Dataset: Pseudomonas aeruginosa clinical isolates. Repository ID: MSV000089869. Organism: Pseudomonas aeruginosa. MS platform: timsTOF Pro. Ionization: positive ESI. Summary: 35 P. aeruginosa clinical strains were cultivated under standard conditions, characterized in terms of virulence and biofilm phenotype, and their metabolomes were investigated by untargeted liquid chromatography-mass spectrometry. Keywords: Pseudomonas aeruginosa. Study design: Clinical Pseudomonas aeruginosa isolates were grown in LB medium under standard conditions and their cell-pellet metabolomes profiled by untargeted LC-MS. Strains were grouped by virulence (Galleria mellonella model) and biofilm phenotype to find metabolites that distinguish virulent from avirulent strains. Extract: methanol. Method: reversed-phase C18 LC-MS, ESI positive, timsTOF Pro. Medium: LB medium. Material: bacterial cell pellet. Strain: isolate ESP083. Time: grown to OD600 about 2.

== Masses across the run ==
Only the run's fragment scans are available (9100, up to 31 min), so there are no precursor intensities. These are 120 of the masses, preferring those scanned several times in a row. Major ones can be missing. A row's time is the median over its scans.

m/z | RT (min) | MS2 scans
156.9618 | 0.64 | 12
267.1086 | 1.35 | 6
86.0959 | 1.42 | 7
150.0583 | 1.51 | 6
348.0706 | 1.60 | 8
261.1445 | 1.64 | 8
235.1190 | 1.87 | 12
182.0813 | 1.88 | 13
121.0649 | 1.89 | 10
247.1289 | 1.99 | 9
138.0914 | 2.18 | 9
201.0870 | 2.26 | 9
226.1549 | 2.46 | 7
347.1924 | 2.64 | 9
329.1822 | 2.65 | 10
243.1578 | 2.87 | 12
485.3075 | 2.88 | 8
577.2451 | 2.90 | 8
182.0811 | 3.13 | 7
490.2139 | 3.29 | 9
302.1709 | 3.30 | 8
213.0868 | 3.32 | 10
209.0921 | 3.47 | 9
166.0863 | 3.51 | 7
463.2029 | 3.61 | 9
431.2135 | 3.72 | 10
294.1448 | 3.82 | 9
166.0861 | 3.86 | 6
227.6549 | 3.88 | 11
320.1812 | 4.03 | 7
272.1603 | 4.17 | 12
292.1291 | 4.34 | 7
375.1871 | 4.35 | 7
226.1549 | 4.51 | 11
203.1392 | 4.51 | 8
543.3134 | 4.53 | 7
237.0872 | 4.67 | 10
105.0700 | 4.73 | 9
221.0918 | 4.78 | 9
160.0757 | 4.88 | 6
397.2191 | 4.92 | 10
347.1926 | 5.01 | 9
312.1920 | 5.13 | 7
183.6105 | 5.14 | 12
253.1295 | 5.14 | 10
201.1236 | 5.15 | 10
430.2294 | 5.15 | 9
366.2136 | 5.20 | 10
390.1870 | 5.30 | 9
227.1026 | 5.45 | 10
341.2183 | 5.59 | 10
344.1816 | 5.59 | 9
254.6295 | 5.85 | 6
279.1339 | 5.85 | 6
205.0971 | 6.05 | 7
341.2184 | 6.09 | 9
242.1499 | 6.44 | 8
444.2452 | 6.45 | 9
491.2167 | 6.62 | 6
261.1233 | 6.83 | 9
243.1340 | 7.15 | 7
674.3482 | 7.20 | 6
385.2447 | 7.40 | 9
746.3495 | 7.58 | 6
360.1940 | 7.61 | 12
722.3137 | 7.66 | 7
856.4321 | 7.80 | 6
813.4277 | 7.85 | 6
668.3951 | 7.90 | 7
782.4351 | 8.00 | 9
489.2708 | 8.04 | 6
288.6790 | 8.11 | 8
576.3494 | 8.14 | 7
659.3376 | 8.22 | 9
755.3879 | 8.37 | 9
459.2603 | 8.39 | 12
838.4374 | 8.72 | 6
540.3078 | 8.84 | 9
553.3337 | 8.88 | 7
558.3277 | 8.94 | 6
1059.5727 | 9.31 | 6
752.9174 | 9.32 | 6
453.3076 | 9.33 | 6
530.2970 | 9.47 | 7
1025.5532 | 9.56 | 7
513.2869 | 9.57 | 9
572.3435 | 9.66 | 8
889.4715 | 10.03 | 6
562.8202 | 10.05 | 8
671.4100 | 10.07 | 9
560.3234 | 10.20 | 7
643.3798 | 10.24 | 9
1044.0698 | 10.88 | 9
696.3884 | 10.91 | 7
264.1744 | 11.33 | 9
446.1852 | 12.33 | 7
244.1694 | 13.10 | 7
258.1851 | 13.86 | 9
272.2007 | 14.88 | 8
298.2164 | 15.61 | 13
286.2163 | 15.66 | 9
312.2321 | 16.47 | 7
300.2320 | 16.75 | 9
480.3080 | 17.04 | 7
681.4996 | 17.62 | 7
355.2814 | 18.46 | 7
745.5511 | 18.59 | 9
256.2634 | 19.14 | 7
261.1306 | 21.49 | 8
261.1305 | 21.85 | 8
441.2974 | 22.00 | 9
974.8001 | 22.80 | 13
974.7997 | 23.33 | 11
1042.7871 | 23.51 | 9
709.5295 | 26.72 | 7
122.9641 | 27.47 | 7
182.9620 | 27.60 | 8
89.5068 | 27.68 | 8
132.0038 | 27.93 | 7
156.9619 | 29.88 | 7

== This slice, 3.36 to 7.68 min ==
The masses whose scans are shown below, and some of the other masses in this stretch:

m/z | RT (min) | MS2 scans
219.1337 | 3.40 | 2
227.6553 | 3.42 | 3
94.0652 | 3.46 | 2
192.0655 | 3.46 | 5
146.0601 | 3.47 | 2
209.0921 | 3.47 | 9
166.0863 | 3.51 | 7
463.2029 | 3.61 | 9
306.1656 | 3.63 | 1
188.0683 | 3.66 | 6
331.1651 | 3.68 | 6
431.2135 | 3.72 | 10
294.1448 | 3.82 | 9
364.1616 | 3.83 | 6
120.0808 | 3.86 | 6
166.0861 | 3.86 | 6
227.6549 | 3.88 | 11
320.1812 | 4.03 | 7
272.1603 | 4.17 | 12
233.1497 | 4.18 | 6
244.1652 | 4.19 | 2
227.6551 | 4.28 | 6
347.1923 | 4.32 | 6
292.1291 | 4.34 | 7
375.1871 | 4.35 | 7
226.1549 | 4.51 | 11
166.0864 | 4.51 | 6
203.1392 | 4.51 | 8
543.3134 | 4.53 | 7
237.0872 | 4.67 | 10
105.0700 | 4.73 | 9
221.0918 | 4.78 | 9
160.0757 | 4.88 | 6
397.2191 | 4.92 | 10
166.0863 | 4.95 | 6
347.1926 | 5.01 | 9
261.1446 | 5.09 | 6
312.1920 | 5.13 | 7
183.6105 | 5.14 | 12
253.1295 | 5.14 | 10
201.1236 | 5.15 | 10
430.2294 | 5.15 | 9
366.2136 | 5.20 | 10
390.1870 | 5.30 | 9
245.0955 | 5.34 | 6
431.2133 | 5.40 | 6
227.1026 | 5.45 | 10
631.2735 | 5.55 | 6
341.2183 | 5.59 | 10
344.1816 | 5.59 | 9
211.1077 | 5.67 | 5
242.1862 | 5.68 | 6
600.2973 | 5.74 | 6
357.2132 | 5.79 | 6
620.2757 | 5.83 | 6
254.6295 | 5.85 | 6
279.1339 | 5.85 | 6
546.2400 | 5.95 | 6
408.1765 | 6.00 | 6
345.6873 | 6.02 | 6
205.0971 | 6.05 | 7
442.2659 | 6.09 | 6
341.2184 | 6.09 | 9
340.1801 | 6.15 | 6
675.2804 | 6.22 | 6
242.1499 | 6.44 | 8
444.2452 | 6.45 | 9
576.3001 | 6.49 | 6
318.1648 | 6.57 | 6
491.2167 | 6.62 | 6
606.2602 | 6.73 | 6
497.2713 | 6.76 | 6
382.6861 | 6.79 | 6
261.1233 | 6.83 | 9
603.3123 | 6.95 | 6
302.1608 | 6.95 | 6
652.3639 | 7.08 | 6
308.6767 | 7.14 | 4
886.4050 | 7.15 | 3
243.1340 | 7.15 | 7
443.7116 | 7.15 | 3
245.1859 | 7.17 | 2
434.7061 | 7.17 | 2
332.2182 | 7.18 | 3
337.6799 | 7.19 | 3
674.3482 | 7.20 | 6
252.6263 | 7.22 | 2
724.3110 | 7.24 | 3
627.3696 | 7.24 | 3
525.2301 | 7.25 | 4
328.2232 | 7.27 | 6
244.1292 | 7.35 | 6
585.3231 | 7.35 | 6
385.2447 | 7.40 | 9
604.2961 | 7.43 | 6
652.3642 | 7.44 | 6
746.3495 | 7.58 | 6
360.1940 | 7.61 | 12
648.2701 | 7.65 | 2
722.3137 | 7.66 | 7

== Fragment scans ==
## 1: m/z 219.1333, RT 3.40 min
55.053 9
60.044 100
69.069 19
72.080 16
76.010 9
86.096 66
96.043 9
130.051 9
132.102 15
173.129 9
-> Ion C9H19N2O4+, likely [M+H]+ of C9H18N2O4; structure open. Estimated probability 0.74.
Structure candidates for C9H18N2O4 [M+H]+, most likely first:
Serylleucine, CC(C)CC(NC(=O)C(N)CO)C(=O)O: 20%
Ser-Ile, CCC(C)C(NC(=O)C(N)CO)C(=O)O: 9%
isoleucylserine, CCC(C)C(N)C(=O)NC(CO)C(=O)O: 3%
not listed: 68%

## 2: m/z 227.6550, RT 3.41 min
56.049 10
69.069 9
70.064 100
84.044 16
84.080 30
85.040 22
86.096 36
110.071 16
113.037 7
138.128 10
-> No confident match or formula.

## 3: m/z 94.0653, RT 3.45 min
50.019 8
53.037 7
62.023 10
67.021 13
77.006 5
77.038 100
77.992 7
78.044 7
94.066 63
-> Losses from the precursor: NH3 to 77.038. The ion is C6H8N+. A better scan would help confirm this. Estimated probability 0.98.

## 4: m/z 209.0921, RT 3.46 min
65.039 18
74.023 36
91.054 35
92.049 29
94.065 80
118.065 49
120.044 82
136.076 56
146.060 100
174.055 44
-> C10H12N2O3, seen as [M+H]+. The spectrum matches Kynurenine, Nc1ccccc1C(=O)CC(N)C(=O)O (MSI level 2).

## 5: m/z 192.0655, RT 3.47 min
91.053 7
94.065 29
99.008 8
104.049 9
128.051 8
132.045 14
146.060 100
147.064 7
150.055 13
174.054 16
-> Appears at about the same time as scan 4, and together they fit one molecule, C10H12N2O3, as [M+H]+ there and [M+H-NH3]+ here. So this ion is probably C10H10NO3+.

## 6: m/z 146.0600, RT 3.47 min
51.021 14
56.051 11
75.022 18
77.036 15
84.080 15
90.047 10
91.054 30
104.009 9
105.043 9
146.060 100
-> The ion is C9H8NO+. May be an in-source fragment.

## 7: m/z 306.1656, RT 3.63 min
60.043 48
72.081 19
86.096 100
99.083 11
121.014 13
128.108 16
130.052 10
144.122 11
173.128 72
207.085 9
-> Ion C12H24N3O6+, likely [M+H]+ of C12H23N3O6; structure open. Estimated probability 0.90. Class: Polypeptides. A better scan would help confirm this.
Structure candidates for C12H23N3O6 [M+H]+, most likely first:
Ser-Leu-Ser, CC(C)CC(NC(=O)C(N)CO)C(=O)NC(CO)C(=O)O: 6%
Ser-Ile-Ser, CCC(C)C(NC(=O)C(N)CO)C(=O)NC(CO)C(=O)O: 6%
not listed: 88%

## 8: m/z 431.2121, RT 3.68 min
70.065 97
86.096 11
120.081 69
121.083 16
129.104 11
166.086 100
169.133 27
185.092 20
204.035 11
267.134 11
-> Ion C18H31N4O8+, likely [M+H]+ of C18H30N4O8; structure open. Estimated probability 0.87.
Structure candidates for C18H30N4O8 [M+H]+, most likely first:
CC(C)C(N)C(=O)N1CCCC1C(=O)NC(CO)C(=O)NC(CCC(=O)O)C(=O)O (in silico): 13%
not listed: 87%

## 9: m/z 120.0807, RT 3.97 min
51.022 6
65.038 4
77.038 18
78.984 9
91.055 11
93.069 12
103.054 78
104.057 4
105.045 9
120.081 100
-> Losses from the precursor: NH3 to 103.054, HCN to 93.069. The ion is C8H10N+. A better scan would help confirm this. Estimated probability 0.98.

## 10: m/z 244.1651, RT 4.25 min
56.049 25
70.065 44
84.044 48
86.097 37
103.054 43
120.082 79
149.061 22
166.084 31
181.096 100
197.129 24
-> Best ion formula, uncertain: C11H22N3O3+. A better scan would help confirm this.

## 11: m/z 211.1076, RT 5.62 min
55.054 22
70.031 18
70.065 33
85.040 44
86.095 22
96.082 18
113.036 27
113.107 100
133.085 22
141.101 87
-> Best ion formula, uncertain: C10H15N2O3+. Estimated probability 0.82.

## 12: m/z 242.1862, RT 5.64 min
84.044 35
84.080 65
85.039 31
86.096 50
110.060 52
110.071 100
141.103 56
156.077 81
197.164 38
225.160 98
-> Losses from the precursor: NH3 to 225.160. [M+H]+ of C12H23N3O2; a weak lead is 3-(4-aminobutyl)-6-(2-methylpropyl)piperazine-2,5-dione, CC(C)CC1NC(=O)C(CCCCN)NC1=O or something close to it. Estimated probability 0.51.
Structure candidates for C12H23N3O2 [M+H]+, most likely first:
3-(4-aminobutyl)-6-(2-methylpropyl)piperazine-2,5-dione, CC(C)CC1NC(=O)C(CCCCN)NC1=O: 33%
3-(4-aminobutyl)-6-[(2S)-butan-2-yl]piperazine-2,5-dione, CCC(C)C1NC(=O)C(CCCCN)NC1=O (in silico): 3%
not listed: 64%

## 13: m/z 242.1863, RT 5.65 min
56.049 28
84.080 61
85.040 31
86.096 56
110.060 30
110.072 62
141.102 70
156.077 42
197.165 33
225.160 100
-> Losses from the precursor: NH3 to 225.160, CH3NO to 197.165. [M+H]+ of C12H23N3O2; a weak lead is 3-(4-aminobutyl)-6-(2-methylpropyl)piperazine-2,5-dione, CC(C)CC1NC(=O)C(CCCCN)NC1=O or something close to it. Estimated probability 0.51.
Structure candidates for C12H23N3O2 [M+H]+, most likely first:
3-(4-aminobutyl)-6-(2-methylpropyl)piperazine-2,5-dione, CC(C)CC1NC(=O)C(CCCCN)NC1=O: 33%
3-(4-aminobutyl)-6-[(2S)-butan-2-yl]piperazine-2,5-dione, CCC(C)C1NC(=O)C(CCCCN)NC1=O (in silico): 3%
not listed: 64%

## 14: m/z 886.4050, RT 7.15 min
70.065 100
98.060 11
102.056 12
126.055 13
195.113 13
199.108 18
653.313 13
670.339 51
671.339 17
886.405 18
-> By mass alone: 126.055 C6H8NO2+, 98.060 C5H8NO+, 70.065 C4H8N+. Commonly read as 70.065 (proline immonium), though other structures fit.

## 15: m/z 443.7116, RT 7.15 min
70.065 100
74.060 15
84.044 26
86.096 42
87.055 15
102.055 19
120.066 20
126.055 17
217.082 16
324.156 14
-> By mass alone: 120.066 C4H10NO3+, 102.055 C4H8NO2+, 86.096 C5H12N+, 84.044 C4H6NO+, 70.065 C4H8N+. Commonly read as 86.096 (leucine or isoleucine immonium), 84.044 (glutamate or glutamine fragment), 70.065 (proline immonium), though other structures fit.

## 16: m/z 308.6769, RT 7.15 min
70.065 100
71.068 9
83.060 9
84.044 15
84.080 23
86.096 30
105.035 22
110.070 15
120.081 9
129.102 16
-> By mass alone: 86.096 C5H12N+, 83.060 C4H7N2+, 70.065 C4H8N+. Commonly read as 86.096 (leucine or isoleucine immonium), 70.065 (proline immonium), though other structures fit.

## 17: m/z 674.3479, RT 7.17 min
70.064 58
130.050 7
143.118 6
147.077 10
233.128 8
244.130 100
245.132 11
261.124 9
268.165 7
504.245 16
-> Ion C30H49N7NaO9+, likely [M+Na]+ of C30H49N7O9; structure open. Another ion of the same compound would help confirm this. Estimated probability 0.87.

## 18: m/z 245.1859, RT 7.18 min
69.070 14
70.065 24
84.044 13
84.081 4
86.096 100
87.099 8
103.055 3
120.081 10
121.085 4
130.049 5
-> [M+H]+ of C12H24N2O3; a weak lead is H-Leu-Ile-OH, CCC(C)C(NC(=O)C(N)CC(C)C)C(=O)O or something close to it. Estimated probability 0.55. Class: Carboxylic acids and derivatives.

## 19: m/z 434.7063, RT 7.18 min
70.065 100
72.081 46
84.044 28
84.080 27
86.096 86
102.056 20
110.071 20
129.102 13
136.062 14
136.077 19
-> By mass alone: 136.062 C5H6N5+, 84.044 C4H6NO+, 72.081 C4H10N+, 70.065 C4H8N+. Commonly read as 84.044 (glutamate or glutamine fragment), 70.065 (proline immonium), though other structures fit.

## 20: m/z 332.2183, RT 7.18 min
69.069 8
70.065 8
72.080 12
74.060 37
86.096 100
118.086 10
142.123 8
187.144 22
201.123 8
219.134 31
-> [M+H]+ of C15H29N3O5; a weak lead is Ile-Thr-Val, CCC(C)C(N)C(=O)NC(C(=O)NC(C(=O)O)C(C)C)C(C)O or something close to it. Estimated probability 0.52.
Structure candidates for C15H29N3O5 [M+H]+, most likely first:
Ile-Thr-Val, CCC(C)C(N)C(=O)NC(C(=O)NC(C(=O)O)C(C)C)C(C)O: 41%
Leu-Thr-Val, CC(C)CC(N)C(=O)NC(C(=O)NC(C(=O)O)C(C)C)C(C)O: 7%
not listed: 52%

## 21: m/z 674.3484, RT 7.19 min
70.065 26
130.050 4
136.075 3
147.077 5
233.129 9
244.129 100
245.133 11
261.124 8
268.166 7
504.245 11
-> [M+H]+ of C32H47N7O9; a weak lead is CC(N)C(=O)NC(C(=O)N1CCCC1C(=O)NC(Cc1ccc(O)cc1)C(=O)N1CCCC1C(=O)NC(CCC(N)=O)C(=O)O)C(C)C or something close to it. Estimated probability 0.55. Class: Carboxylic acids and derivatives.

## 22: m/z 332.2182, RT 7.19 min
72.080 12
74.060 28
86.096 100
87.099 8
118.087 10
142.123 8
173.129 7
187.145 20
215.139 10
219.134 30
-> [M+H]+ of C15H29N3O5; a weak lead is Ile-Thr-Val, CCC(C)C(N)C(=O)NC(C(=O)NC(C(=O)O)C(C)C)C(C)O or something close to it. Estimated probability 0.52.
Structure candidates for C15H29N3O5 [M+H]+, most likely first:
Ile-Thr-Val, CCC(C)C(N)C(=O)NC(C(=O)NC(C(=O)O)C(C)C)C(C)O: 41%
Leu-Thr-Val, CC(C)CC(N)C(=O)NC(C(=O)NC(C(=O)O)C(C)C)C(C)O: 7%
not listed: 52%

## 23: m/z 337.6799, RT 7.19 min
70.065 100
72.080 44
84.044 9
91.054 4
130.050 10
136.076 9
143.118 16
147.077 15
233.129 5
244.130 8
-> By mass alone: 136.076 C8H10NO+, 130.050 C5H8NO3+, 84.044 C4H6NO+, 72.080 C4H10N+, 70.065 C4H8N+. Commonly read as 70.065 (proline immonium), though other structures fit.

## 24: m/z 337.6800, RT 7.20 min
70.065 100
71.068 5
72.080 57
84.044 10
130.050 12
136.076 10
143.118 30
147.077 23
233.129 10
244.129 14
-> By mass alone: 136.076 C8H10NO+, 130.050 C5H8NO3+, 84.044 C4H6NO+, 72.080 C4H10N+, 70.065 C4H8N+. Commonly read as 70.065 (proline immonium), though other structures fit.

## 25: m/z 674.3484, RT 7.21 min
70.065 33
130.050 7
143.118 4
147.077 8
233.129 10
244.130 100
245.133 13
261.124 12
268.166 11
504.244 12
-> [M+H]+ of C32H47N7O9; a weak lead is CC(N)C(=O)NC(C(=O)N1CCCC1C(=O)NC(Cc1ccc(O)cc1)C(=O)N1CCCC1C(=O)NC(CCC(N)=O)C(=O)O)C(C)C or something close to it. Estimated probability 0.55. Class: Carboxylic acids and derivatives.

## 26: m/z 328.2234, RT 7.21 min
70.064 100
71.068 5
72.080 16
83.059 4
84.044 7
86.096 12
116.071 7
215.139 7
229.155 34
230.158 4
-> Ion C16H30N3O4+, likely [M+H]+ of C16H29N3O4; structure open. Estimated probability 0.95.
Structure candidates for C16H29N3O4 [M+H]+, most likely first:
Ile-Pro-Val, CCC(C)C(N)C(=O)N1CCCC1C(=O)NC(C(=O)O)C(C)C: 28%
Leu-Pro-Val, CC(C)CC(N)C(=O)N1CCCC1C(=O)NC(C(=O)O)C(C)C: 10%
CCC(C)C(NC(=O)C1CCCN1C(=O)C(N)C(C)C)C(=O)O: 3%
not listed: 59%

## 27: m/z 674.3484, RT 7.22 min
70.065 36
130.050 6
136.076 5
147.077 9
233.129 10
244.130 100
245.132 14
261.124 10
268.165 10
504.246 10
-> [M+H]+ of C32H47N7O9; a weak lead is CC(N)C(=O)NC(C(=O)N1CCCC1C(=O)NC(Cc1ccc(O)cc1)C(=O)N1CCCC1C(=O)NC(CCC(N)=O)C(=O)O)C(C)C or something close to it. Estimated probability 0.55. Class: Carboxylic acids and derivatives.

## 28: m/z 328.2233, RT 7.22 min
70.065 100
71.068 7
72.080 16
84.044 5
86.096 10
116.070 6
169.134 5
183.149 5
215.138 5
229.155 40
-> [M+H]+ of C16H29N3O4; a weak lead is Diprotin B, CC(C)CC(NC(=O)C1CCCN1C(=O)C(N)C(C)C)C(=O)O or something close to it. Estimated probability 0.52.
Structure candidates for C16H29N3O4 [M+H]+, most likely first:
Diprotin B, CC(C)CC(NC(=O)C1CCCN1C(=O)C(N)C(C)C)C(=O)O: 30%
CCC(C)C(NC(=O)C1CCCN1C(=O)C(N)C(C)C)C(=O)O: 11%
not listed: 59%

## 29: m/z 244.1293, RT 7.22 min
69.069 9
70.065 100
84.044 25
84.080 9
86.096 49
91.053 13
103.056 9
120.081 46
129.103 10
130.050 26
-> [M+H]+ of C10H17N3O4; a weak lead is Pro-Gln, NC(=O)CCC(NC(=O)C1CCCN1)C(=O)O or something close to it. Estimated probability 0.58.

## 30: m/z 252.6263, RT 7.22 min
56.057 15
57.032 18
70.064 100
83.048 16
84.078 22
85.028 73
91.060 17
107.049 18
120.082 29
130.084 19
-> Not annotated.

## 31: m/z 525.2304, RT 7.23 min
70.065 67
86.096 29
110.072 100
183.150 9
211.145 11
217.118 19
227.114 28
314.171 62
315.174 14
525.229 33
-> Ion C22H33N6O9+, likely [M+H]+ of C22H32N6O9; structure open. Estimated probability 0.77.

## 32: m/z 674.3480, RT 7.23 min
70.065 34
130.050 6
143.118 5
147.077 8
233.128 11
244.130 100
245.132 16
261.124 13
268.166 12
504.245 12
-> [M+H]+ of C32H47N7O9; a weak lead is CC(N)C(=O)NC(C(=O)N1CCCC1C(=O)NC(Cc1ccc(O)cc1)C(=O)N1CCCC1C(=O)NC(CCC(N)=O)C(=O)O)C(C)C or something close to it. Estimated probability 0.55.

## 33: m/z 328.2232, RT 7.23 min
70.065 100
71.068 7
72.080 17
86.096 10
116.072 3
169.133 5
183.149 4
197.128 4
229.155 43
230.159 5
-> [M+H]+ of C16H29N3O4; a weak lead is Diprotin B, CC(C)CC(NC(=O)C1CCCN1C(=O)C(N)C(C)C)C(=O)O or something close to it. Estimated probability 0.52.
Structure candidates for C16H29N3O4 [M+H]+, most likely first:
Diprotin B, CC(C)CC(NC(=O)C1CCCN1C(=O)C(N)C(C)C)C(=O)O: 30%
CCC(C)C(NC(=O)C1CCCN1C(=O)C(N)C(C)C)C(=O)O: 11%
not listed: 59%

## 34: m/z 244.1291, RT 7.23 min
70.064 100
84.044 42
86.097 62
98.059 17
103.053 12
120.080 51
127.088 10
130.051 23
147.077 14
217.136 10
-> [M+H]+ of C10H17N3O4; a weak lead is Pro-Gln, NC(=O)CCC(NC(=O)C1CCCN1)C(=O)O or something close to it. Estimated probability 0.57.

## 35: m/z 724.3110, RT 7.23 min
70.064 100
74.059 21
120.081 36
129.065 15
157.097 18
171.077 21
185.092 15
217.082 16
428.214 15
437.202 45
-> Ion C31H46N7O13+, likely [M+H]+ of C31H45N7O13; structure open. A better scan would help confirm this. Estimated probability 0.87.
Structure candidates for C31H45N7O13 [M+H]+, most likely first:
CC(NC(=O)C(CC(=O)O)NC(=O)C(N)C(C)O)C(=O)N1CCCC1C(=O)NC(CO)C(=O)NC(Cc1ccccc1)C(=O)NC(CO)C(=O)O (in silico): 16%
not listed: 84%

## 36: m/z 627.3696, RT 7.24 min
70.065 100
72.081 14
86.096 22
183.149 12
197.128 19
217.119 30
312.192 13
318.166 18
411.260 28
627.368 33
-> [M+H]+ of C29H50N6O9; a weak lead is CCC(C)C(NC(=O)C1CCCN1C(=O)C(N)C(C)C)C(=O)NC(C(=O)N1CCCC1C(=O)NC(C(=O)O)C(C)O)C(C)O or something close to it. Estimated probability 0.52.
Structure candidates for C29H50N6O9 [M+H]+, most likely first:
CCC(C)C(NC(=O)C1CCCN1C(=O)C(N)C(C)C)C(=O)NC(C(=O)N1CCCC1C(=O)NC(C(=O)O)C(C)O)C(C)O: 12%
CC(C)CC(NC(=O)C1CCCN1C(=O)C(N)C(C)C)C(=O)NC(C(=O)N1CCCC1C(=O)NC(C(=O)O)C(C)O)C(C)O (in silico): 3%
not listed: 85%

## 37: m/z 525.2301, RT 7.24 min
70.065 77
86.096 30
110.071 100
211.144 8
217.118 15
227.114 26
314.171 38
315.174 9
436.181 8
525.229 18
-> Ion C22H33N6O9+, likely [M+H]+ of C22H32N6O9; structure open. Estimated probability 0.77.

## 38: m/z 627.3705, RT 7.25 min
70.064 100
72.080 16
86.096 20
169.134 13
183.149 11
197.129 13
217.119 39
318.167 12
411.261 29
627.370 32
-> [M+H]+ of C29H50N6O9; a weak lead is CCC(C)C(NC(=O)C1CCCN1C(=O)C(N)C(C)C)C(=O)NC(C(=O)N1CCCC1C(=O)NC(C(=O)O)C(C)O)C(C)O or something close to it. Estimated probability 0.52.
Structure candidates for C29H50N6O9 [M+H]+, most likely first:
CCC(C)C(NC(=O)C1CCCN1C(=O)C(N)C(C)C)C(=O)NC(C(=O)N1CCCC1C(=O)NC(C(=O)O)C(C)O)C(C)O: 12%
CC(C)CC(NC(=O)C1CCCN1C(=O)C(N)C(C)C)C(=O)NC(C(=O)N1CCCC1C(=O)NC(C(=O)O)C(C)O)C(C)O (in silico): 3%
not listed: 85%

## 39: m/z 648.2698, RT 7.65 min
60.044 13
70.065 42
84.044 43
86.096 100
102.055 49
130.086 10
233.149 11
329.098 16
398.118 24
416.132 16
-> Ion C26H42N5O14+, likely [M+H]+ of C26H41N5O14; structure open. Estimated probability 0.72.

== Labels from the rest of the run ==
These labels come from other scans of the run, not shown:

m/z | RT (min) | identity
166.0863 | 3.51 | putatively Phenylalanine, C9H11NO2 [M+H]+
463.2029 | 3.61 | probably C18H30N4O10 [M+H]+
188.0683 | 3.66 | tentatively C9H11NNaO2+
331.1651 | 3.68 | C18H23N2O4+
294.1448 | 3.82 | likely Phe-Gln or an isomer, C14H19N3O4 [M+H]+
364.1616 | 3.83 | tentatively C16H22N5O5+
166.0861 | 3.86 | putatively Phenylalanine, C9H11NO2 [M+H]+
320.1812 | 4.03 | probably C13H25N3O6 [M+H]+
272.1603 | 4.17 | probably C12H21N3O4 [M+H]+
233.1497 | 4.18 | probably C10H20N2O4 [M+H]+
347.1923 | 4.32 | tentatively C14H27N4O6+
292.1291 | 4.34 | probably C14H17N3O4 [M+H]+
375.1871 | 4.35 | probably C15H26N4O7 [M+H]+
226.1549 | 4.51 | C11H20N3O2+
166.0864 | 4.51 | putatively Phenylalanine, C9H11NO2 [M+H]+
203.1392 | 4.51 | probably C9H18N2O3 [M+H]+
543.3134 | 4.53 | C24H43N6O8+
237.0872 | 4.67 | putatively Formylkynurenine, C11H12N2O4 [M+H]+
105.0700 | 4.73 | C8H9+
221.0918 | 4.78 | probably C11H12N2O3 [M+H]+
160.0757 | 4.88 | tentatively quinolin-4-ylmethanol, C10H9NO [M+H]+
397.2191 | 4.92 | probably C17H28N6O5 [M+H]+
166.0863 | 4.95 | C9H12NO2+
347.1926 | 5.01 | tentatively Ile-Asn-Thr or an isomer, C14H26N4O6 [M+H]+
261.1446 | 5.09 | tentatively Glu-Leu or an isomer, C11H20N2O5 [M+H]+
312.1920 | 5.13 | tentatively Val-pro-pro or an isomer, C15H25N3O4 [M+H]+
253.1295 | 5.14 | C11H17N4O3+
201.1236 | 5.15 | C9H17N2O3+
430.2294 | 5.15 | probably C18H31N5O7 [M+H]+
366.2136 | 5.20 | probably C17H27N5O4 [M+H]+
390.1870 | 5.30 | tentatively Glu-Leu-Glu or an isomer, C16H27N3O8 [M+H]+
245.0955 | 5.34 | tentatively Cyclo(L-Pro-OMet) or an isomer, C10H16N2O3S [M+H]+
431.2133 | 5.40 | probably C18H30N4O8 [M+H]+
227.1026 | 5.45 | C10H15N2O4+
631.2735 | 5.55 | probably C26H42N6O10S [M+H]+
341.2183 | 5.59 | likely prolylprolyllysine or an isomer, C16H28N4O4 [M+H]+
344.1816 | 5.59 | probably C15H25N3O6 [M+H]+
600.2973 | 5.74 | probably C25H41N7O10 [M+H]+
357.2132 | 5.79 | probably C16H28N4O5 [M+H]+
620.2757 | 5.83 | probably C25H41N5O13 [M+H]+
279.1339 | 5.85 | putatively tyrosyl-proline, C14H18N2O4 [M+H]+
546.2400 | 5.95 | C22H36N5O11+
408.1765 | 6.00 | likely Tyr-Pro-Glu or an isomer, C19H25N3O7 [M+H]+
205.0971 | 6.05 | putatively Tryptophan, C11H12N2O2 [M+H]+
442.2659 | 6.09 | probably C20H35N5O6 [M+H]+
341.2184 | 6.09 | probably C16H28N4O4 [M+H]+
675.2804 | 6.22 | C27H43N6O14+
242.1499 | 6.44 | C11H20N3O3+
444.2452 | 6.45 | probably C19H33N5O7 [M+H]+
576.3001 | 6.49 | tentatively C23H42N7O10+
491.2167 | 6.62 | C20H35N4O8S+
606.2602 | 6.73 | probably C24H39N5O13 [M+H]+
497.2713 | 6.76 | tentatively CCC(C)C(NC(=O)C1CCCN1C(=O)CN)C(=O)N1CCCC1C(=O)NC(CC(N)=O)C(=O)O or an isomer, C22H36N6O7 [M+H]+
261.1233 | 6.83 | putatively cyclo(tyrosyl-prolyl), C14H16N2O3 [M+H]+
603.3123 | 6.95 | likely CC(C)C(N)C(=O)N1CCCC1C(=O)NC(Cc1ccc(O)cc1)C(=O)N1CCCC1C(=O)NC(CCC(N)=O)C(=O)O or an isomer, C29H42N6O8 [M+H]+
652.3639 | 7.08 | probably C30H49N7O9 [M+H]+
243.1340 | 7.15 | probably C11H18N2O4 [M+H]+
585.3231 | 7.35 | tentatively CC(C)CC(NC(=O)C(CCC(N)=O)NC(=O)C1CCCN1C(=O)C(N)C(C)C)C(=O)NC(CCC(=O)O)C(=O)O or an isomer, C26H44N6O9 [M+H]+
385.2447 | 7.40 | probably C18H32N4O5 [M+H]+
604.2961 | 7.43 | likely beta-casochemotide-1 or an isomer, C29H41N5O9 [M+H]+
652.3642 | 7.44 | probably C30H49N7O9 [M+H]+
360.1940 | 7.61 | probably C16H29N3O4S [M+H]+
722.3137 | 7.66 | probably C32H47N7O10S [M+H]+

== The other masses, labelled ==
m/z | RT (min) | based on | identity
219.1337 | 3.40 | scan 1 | probably C9H18N2O4 [M+H]+
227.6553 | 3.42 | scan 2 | unknown
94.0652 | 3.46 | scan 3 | probably C6H8N+
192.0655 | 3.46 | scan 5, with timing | probably [M+H-NH3]+ of the molecule that gives 209.0921 (putatively Kynurenine)
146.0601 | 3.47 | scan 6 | probably C9H8NO+
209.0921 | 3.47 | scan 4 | putatively Kynurenine, C10H12N2O3 [M+H]+
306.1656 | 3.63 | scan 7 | probably C12H23N3O6 [M+H]+
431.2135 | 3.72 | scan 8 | probably C18H30N4O8 [M+H]+
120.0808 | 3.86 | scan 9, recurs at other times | probably C8H10N+ (perhaps background, or a peak's tail)
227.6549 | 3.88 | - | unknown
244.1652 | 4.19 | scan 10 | tentatively C11H22N3O3+
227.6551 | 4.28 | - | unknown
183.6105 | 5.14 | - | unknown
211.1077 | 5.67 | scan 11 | tentatively C10H15N2O3+
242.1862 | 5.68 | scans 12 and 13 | tentatively 3-(4-aminobutyl)-6-(2-methylpropyl)piperazine-2,5-dione or an isomer, C12H23N3O2 [M+H]+
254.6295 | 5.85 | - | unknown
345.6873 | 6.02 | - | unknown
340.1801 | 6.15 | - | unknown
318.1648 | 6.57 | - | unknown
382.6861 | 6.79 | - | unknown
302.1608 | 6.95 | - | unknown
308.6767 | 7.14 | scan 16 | unknown
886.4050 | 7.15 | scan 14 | unknown
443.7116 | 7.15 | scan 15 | unknown
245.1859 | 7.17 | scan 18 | tentatively H-Leu-Ile-OH or an isomer, C12H24N2O3 [M+H]+
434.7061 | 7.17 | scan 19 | unknown
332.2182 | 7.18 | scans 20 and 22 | tentatively Ile-Thr-Val or an isomer, C15H29N3O5 [M+H]+
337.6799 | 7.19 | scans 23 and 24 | unknown
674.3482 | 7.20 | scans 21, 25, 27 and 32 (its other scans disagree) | tentatively CC(N)C(=O)NC(C(=O)N1CCCC1C(=O)NC(Cc1ccc(O)cc1)C(=O)N1CCCC1C(=O)NC(CCC(N)=O)C(=O)O)C(C)C or an isomer, C32H47N7O9 [M+H]+
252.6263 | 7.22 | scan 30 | unknown
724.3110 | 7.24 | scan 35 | probably C31H45N7O13 [M+H]+
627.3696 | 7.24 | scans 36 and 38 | tentatively CCC(C)C(NC(=O)C1CCCN1C(=O)C(N)C(C)C)C(=O)NC(C(=O)N1CCCC1C(=O)NC(C(=O)O)C(C)O)C(C)O or an isomer, C29H50N6O9 [M+H]+
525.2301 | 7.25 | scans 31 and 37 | probably C22H32N6O9 [M+H]+
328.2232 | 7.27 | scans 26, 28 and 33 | tentatively Diprotin B or an isomer, C16H29N3O4 [M+H]+
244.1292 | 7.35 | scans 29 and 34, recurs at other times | tentatively Pro-Gln or an isomer, C10H17N3O4 [M+H]+ (perhaps background, or a peak's tail)
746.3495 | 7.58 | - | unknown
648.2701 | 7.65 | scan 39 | probably C26H41N5O14 [M+H]+

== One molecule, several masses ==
- At 3.47 min, 2 masses probably come from one molecule, putatively Kynurenine (C10H12N2O3): 209.0921 [M+H]+ and 192.0655 [M+H-NH3]+.